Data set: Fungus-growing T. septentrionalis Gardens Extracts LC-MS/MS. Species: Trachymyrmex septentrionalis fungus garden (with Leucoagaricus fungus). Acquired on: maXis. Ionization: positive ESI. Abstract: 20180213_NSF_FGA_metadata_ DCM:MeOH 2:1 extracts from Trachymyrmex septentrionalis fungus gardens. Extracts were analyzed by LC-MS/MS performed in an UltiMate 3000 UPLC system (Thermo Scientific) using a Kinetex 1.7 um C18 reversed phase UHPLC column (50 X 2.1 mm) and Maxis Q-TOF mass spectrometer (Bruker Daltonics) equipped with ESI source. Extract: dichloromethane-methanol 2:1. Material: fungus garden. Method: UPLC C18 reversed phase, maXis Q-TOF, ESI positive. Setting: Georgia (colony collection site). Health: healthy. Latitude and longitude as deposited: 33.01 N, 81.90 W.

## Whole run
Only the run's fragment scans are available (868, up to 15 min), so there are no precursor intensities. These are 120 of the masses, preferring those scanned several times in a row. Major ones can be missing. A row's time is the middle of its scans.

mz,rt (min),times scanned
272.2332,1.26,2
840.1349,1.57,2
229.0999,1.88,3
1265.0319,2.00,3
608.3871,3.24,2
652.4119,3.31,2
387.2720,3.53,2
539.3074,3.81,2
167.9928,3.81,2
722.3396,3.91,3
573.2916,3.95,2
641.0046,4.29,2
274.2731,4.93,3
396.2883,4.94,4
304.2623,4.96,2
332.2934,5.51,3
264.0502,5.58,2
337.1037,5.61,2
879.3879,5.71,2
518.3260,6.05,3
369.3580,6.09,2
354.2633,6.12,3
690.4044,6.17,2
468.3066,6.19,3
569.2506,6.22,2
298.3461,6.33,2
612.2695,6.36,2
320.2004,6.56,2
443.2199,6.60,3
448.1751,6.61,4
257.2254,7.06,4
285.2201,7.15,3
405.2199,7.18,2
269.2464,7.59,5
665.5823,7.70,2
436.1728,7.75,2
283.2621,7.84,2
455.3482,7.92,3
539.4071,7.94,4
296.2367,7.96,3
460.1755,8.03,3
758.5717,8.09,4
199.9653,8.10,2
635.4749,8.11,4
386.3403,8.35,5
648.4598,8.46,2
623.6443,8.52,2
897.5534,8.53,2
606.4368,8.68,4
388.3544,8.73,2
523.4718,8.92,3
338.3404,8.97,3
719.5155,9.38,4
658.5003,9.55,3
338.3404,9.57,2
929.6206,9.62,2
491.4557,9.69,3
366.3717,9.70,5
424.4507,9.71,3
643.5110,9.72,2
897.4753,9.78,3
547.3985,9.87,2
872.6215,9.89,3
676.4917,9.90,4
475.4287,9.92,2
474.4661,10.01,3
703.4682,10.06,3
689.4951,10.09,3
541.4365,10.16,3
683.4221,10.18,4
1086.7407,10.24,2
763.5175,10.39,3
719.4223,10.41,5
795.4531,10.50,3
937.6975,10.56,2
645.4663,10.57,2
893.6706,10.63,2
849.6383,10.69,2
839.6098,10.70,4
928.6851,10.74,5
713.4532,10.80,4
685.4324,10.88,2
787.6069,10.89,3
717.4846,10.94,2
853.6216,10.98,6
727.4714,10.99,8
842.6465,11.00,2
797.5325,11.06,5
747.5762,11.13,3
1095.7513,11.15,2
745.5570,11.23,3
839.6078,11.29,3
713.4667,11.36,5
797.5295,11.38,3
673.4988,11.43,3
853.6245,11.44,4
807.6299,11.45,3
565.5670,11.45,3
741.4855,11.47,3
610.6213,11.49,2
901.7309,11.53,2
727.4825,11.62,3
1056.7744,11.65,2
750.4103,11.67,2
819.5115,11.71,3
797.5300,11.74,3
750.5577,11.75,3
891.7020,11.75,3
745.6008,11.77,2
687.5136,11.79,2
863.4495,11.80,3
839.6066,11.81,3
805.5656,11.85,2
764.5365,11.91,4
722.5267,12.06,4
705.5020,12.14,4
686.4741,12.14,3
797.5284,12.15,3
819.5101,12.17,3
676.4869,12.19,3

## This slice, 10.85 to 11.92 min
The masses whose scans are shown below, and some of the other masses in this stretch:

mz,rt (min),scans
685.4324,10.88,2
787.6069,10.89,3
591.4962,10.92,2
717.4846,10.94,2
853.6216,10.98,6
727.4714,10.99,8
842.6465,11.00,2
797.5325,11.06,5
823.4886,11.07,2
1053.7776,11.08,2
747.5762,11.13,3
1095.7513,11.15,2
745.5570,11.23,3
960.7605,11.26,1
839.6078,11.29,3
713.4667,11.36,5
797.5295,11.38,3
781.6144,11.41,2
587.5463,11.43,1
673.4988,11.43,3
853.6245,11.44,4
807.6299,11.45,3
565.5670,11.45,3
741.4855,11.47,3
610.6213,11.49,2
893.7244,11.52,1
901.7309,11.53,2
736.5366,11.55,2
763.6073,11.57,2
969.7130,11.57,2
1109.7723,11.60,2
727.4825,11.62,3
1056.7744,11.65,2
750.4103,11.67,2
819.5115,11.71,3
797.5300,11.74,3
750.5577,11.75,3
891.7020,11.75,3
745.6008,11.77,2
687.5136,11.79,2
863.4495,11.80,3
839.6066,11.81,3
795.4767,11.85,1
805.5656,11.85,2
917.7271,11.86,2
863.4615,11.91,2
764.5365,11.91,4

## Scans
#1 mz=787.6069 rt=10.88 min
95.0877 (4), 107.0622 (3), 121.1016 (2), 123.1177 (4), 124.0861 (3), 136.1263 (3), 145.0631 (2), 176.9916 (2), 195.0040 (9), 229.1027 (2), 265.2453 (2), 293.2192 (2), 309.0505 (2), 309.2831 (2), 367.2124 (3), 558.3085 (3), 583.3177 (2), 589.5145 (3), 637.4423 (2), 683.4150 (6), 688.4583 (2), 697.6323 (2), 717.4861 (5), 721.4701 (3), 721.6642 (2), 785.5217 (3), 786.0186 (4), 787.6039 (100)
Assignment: By mass alone: 123.1177 C9H15+, 121.1016 C9H13+. Formula: undetermined. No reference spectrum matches.

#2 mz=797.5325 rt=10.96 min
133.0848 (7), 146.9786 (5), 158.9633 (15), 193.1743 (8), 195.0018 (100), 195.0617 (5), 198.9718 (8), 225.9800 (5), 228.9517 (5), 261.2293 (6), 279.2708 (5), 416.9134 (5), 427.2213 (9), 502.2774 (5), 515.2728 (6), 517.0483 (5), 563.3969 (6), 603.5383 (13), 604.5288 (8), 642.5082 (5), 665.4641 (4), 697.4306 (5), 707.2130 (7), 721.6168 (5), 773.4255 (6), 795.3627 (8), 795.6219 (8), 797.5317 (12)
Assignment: Likely formula C42H79O10P ([M+Na]+, ion C42H79NaO10P+). Likely class: Glycerophospholipids.
Peak assignments: 797.5317 precursor; 603.5383 C39H71O4+ loss of C3H8NaO6P; 515.2728 C24H45NaO8P+; 195.0617 C8H12NaO4+; 195.0018 C3H9NaO6P+

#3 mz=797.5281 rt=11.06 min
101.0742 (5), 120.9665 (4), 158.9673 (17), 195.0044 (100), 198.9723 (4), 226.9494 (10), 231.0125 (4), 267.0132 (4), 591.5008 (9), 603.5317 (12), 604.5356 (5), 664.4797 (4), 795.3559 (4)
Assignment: Likely formula C42H79O10P ([M+Na]+, ion C42H79NaO10P+). Likely class: Glycerophospholipids.

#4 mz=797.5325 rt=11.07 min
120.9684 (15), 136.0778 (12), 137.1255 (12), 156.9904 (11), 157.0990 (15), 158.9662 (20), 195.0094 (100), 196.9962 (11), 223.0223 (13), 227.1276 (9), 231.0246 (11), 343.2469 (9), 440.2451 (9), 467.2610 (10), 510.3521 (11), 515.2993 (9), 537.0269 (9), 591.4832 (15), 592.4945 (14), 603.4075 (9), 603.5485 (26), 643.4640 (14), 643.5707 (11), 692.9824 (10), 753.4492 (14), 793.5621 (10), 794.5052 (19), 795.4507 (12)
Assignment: Ion formula probably C42H79NaO10P+.
Peak assignments: 643.4640 C34H69NaO7P+ loss of C8H10O3; 515.2993 C23H48O10P+; 227.1276 C12H19O4+; 196.9962 C6H7NaO4P+; 120.9684 C2H2O4P+

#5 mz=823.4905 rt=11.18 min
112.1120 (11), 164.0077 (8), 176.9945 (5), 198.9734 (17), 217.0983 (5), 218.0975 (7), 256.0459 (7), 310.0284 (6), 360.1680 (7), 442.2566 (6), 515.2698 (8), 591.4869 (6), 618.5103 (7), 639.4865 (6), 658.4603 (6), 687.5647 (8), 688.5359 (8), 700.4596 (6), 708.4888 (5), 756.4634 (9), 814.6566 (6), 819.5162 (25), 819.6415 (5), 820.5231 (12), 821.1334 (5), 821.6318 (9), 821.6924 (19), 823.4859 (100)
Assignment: By mass alone: 112.1120 C7H14N+. Formula: undetermined. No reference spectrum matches.

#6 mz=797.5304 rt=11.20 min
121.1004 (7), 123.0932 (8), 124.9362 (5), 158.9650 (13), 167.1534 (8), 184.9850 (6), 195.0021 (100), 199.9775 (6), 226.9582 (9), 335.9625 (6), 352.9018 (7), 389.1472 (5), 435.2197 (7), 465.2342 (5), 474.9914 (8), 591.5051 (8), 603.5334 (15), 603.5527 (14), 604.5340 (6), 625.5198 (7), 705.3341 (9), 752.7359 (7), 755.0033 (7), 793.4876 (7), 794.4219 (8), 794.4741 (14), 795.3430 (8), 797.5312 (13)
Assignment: Likely formula C42H79O10P ([M+Na]+, ion C42H79NaO10P+). Likely class: Glycerophospholipids.
Peak assignments: 797.5312 precursor; 195.0021 C3H9NaO6P+; 121.1004 C9H13+

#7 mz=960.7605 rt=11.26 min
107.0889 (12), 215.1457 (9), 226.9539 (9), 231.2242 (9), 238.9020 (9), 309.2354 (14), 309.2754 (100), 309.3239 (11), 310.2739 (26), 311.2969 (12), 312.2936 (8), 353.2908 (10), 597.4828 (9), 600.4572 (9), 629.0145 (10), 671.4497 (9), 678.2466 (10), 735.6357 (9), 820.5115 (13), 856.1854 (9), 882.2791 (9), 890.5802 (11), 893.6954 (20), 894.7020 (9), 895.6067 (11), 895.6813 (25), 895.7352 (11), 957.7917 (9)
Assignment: Ion formula probably C54H107NO10P+. Much of the strong signal is not assigned to this ion.

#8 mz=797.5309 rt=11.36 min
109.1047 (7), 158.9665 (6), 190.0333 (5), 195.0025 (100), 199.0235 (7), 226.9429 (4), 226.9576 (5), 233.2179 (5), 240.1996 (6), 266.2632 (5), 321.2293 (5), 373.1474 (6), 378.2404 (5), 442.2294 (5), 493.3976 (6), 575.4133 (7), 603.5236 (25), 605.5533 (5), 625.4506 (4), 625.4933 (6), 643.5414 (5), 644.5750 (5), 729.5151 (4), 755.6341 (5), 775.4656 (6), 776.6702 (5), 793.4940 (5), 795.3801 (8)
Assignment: Ion formula probably C42H79NaO10P+.
Peak assignments: 625.4506 C39H61O6+; 321.2293 C16H33O6+; 199.0235 C8H7O6+; 195.0025 C3H9NaO6P+

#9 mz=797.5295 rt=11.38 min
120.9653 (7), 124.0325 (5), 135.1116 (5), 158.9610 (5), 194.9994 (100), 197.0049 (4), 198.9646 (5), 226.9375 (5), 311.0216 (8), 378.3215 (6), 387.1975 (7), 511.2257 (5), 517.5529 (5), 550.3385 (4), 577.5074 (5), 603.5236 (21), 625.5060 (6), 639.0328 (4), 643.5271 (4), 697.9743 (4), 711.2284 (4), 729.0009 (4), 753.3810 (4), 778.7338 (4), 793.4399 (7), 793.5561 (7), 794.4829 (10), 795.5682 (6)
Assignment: Likely formula C42H79O10P ([M+Na]+, ion C42H79NaO10P+). Likely class: Glycerophospholipids.
Peak assignments: 198.9646 C3H4O8P+

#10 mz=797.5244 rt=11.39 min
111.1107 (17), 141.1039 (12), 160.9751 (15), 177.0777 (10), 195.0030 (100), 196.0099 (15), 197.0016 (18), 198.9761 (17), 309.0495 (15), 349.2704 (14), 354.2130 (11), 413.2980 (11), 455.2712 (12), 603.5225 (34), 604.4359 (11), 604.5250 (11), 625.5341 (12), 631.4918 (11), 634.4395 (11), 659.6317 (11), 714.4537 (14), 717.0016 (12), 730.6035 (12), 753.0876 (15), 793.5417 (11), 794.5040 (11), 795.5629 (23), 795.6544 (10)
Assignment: Likely formula C42H79O10P ([M+Na]+, ion C42H79NaO10P+). Likely class: Glycerophospholipids. This scan alone may not settle the call.
Peak assignments: 604.4359 C34H61NaO7+•; 349.2704 C20H38NaO3+; 198.9761 C5H5NaO5P+; 197.0016 C8H6O4P+; 195.0030 C3H9NaO6P+

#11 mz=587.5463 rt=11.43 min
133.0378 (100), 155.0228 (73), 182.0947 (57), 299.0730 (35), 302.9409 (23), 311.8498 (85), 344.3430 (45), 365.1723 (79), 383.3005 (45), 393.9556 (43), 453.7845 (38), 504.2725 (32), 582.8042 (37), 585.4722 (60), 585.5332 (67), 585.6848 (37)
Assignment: Composition C36H72N2NaO2+; not identified further. This ion alone may not settle the call.

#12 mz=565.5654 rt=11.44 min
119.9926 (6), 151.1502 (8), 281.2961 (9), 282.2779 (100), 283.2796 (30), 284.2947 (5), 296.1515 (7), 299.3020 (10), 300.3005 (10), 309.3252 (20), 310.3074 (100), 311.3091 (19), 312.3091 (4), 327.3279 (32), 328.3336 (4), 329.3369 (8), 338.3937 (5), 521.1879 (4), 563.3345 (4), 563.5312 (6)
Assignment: Composition C36H73N2O2+; not identified further. Likely class: Fatty Acyls. This scan alone may not settle the call.
Peak assignments: 327.3279 C21H43O2+; 309.3252 C20H41N2+; 284.2947 C18H38NO+; 282.2779 C18H36NO+; 281.2961 C18H37N2+

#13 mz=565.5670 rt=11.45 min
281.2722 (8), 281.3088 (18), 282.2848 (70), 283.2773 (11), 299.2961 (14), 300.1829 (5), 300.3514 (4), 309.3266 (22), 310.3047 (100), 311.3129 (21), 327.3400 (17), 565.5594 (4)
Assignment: Ion formula probably C36H73N2O2+. Much of the strong signal is not assigned to this ion.

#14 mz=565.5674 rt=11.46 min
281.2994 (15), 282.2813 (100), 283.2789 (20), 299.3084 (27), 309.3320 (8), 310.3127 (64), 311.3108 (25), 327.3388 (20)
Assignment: [M+H]+ of C36H72N2O2; probably N-[2-(hexadecanoylamino)ethyl]octadecanamide, CCCCCCCCCCCCCCCCCC(=O)NCCNC(=O)CCCCCCCCCCCCCCC or a near isomer. Likely class: Fatty Acyls.
Peak assignments: 327.3388 C20H43N2O+; 310.3127 C20H40NO+; 282.2813 C18H36NO+

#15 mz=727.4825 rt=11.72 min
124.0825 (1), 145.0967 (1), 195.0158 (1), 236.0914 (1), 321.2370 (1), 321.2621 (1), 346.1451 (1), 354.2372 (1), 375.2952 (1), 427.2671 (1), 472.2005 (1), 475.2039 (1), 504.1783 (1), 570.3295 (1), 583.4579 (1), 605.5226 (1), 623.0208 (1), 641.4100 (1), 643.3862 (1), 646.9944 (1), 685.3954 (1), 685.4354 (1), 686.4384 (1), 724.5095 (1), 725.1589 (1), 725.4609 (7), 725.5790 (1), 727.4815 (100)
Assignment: Mass differences fit C3H6 to 685.4354. By mass alone: 145.0967 C6H13N2O2+. Formula: undetermined. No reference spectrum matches.

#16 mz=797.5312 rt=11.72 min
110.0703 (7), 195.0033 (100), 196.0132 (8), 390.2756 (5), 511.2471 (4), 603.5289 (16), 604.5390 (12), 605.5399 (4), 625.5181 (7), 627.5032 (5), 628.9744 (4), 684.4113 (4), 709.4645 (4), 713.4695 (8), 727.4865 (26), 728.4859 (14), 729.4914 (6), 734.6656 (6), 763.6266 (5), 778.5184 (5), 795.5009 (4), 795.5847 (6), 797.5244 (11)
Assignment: Likely formula C42H79O10P ([M+Na]+, ion C42H79NaO10P+). Likely class: Glycerophospholipids.
Peak assignments: 797.5244 precursor; 713.4695 C37H71NaO9P+ loss of C5H8O; 627.5032 C40H67O5+; 511.2471 C24H41NaO8P+; 195.0033 C3H9NaO6P+

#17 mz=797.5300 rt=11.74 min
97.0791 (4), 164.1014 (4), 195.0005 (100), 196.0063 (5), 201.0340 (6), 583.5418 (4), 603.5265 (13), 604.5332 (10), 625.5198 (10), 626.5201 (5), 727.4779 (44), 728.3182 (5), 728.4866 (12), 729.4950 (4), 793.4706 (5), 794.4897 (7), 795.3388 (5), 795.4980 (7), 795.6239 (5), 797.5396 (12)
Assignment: Ion formula probably C42H79NaO10P+.

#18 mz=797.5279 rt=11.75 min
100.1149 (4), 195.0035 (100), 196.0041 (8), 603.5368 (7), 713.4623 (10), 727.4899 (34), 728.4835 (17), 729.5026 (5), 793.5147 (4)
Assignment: Likely formula C42H79O10P ([M+Na]+, ion C42H79NaO10P+). Likely class: Glycerophospholipids.
Peak assignments: 195.0035 C3H9NaO6P+

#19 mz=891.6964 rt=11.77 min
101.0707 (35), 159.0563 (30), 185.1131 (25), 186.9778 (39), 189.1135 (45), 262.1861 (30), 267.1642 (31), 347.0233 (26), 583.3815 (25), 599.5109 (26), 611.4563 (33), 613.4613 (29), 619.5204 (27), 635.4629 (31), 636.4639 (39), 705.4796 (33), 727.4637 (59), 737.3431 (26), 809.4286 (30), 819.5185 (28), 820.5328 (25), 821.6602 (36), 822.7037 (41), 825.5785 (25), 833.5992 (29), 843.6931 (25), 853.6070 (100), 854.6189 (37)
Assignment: Mass differences fit CH4S to 843.6931. By mass alone: 101.0707 C4H9N2O+. Formula: undetermined. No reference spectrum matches.

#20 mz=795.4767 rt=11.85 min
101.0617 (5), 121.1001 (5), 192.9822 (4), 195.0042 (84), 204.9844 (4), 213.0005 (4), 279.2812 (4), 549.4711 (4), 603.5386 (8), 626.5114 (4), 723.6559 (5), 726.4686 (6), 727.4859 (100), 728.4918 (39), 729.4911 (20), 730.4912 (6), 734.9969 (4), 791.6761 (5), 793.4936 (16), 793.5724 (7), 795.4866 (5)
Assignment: Ion formula probably C41H73NaO11P+.
Peak assignments: 795.4866 precursor; 603.5386 C39H71O4+ loss of C2H2NaO7P; 213.0005 C6H6NaO7+

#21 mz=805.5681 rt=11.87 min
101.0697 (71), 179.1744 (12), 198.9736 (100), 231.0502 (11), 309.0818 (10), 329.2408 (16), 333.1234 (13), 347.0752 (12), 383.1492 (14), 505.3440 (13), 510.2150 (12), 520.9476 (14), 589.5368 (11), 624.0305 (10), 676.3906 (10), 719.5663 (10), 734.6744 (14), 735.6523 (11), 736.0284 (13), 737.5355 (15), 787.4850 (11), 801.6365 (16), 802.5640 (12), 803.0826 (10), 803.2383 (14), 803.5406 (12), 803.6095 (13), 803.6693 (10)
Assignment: Ion formula probably C42H82N2O10P+.

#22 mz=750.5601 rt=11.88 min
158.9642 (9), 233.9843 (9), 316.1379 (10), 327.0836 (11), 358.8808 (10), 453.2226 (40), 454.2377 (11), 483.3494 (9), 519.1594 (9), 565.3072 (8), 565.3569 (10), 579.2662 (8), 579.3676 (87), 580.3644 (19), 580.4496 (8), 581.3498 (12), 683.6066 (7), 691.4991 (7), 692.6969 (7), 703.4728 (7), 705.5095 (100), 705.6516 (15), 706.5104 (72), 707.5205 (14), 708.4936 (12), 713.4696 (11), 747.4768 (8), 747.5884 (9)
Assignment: Formula candidates: C40H81NO9P+ 0.28. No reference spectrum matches.

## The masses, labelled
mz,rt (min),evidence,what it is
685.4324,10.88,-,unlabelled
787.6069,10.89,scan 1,unlabelled
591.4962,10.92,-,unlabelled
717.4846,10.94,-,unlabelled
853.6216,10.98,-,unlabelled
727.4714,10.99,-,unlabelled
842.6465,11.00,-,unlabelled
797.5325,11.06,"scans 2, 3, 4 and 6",probably C42H79O10P [M+Na]+
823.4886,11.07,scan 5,unlabelled
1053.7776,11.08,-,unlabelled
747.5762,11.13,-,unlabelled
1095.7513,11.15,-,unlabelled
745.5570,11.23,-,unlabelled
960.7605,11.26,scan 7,tentatively C54H107NO10P+ (the spectrum may be mixed)
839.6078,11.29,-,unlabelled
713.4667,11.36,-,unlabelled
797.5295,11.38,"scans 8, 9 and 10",probably C42H79O10P [M+Na]+
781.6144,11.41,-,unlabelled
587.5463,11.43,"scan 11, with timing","probably [M+Na]+ of the molecule that gives 565.5670 (likely N-[2-(hexadecanoylamino)ethyl]octadecanamide or an isomer), usually a lab contaminant"
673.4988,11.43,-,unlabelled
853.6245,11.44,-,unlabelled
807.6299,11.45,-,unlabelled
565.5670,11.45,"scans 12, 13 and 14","likely N-[2-(hexadecanoylamino)ethyl]octadecanamide or an isomer, C36H72N2O2 [M+H]+, usually a lab contaminant"
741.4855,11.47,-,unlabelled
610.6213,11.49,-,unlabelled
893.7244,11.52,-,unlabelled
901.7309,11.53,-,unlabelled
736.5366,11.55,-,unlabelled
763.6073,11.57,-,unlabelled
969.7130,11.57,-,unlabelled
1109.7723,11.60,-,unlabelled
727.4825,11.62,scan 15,unlabelled
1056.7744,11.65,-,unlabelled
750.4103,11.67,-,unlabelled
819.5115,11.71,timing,probably [M+2Na-H]+ of the molecule that gives 797.5300 (C42H79O10P)
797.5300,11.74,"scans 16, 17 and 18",probably C42H79O10P [M+Na]+
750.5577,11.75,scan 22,unlabelled
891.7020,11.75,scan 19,unlabelled
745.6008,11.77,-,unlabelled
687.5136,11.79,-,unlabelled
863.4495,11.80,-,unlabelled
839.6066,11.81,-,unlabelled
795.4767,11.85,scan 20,tentatively C41H73NaO11P+
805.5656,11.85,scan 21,tentatively C42H82N2O10P+
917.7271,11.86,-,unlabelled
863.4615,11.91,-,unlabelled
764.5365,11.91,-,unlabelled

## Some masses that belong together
- At 11.45 min, 2 masses probably come from one molecule, likely N-[2-(hexadecanoylamino)ethyl]octadecanamide or an isomer (C36H72N2O2), usually a lab contaminant: 565.5670 [M+H]+ and 587.5463 [M+Na]+.
- At 11.74 min, 2 masses probably come from one molecule, C42H79O10P: 797.5300 [M+Na]+ and 819.5115 [M+2Na-H]+.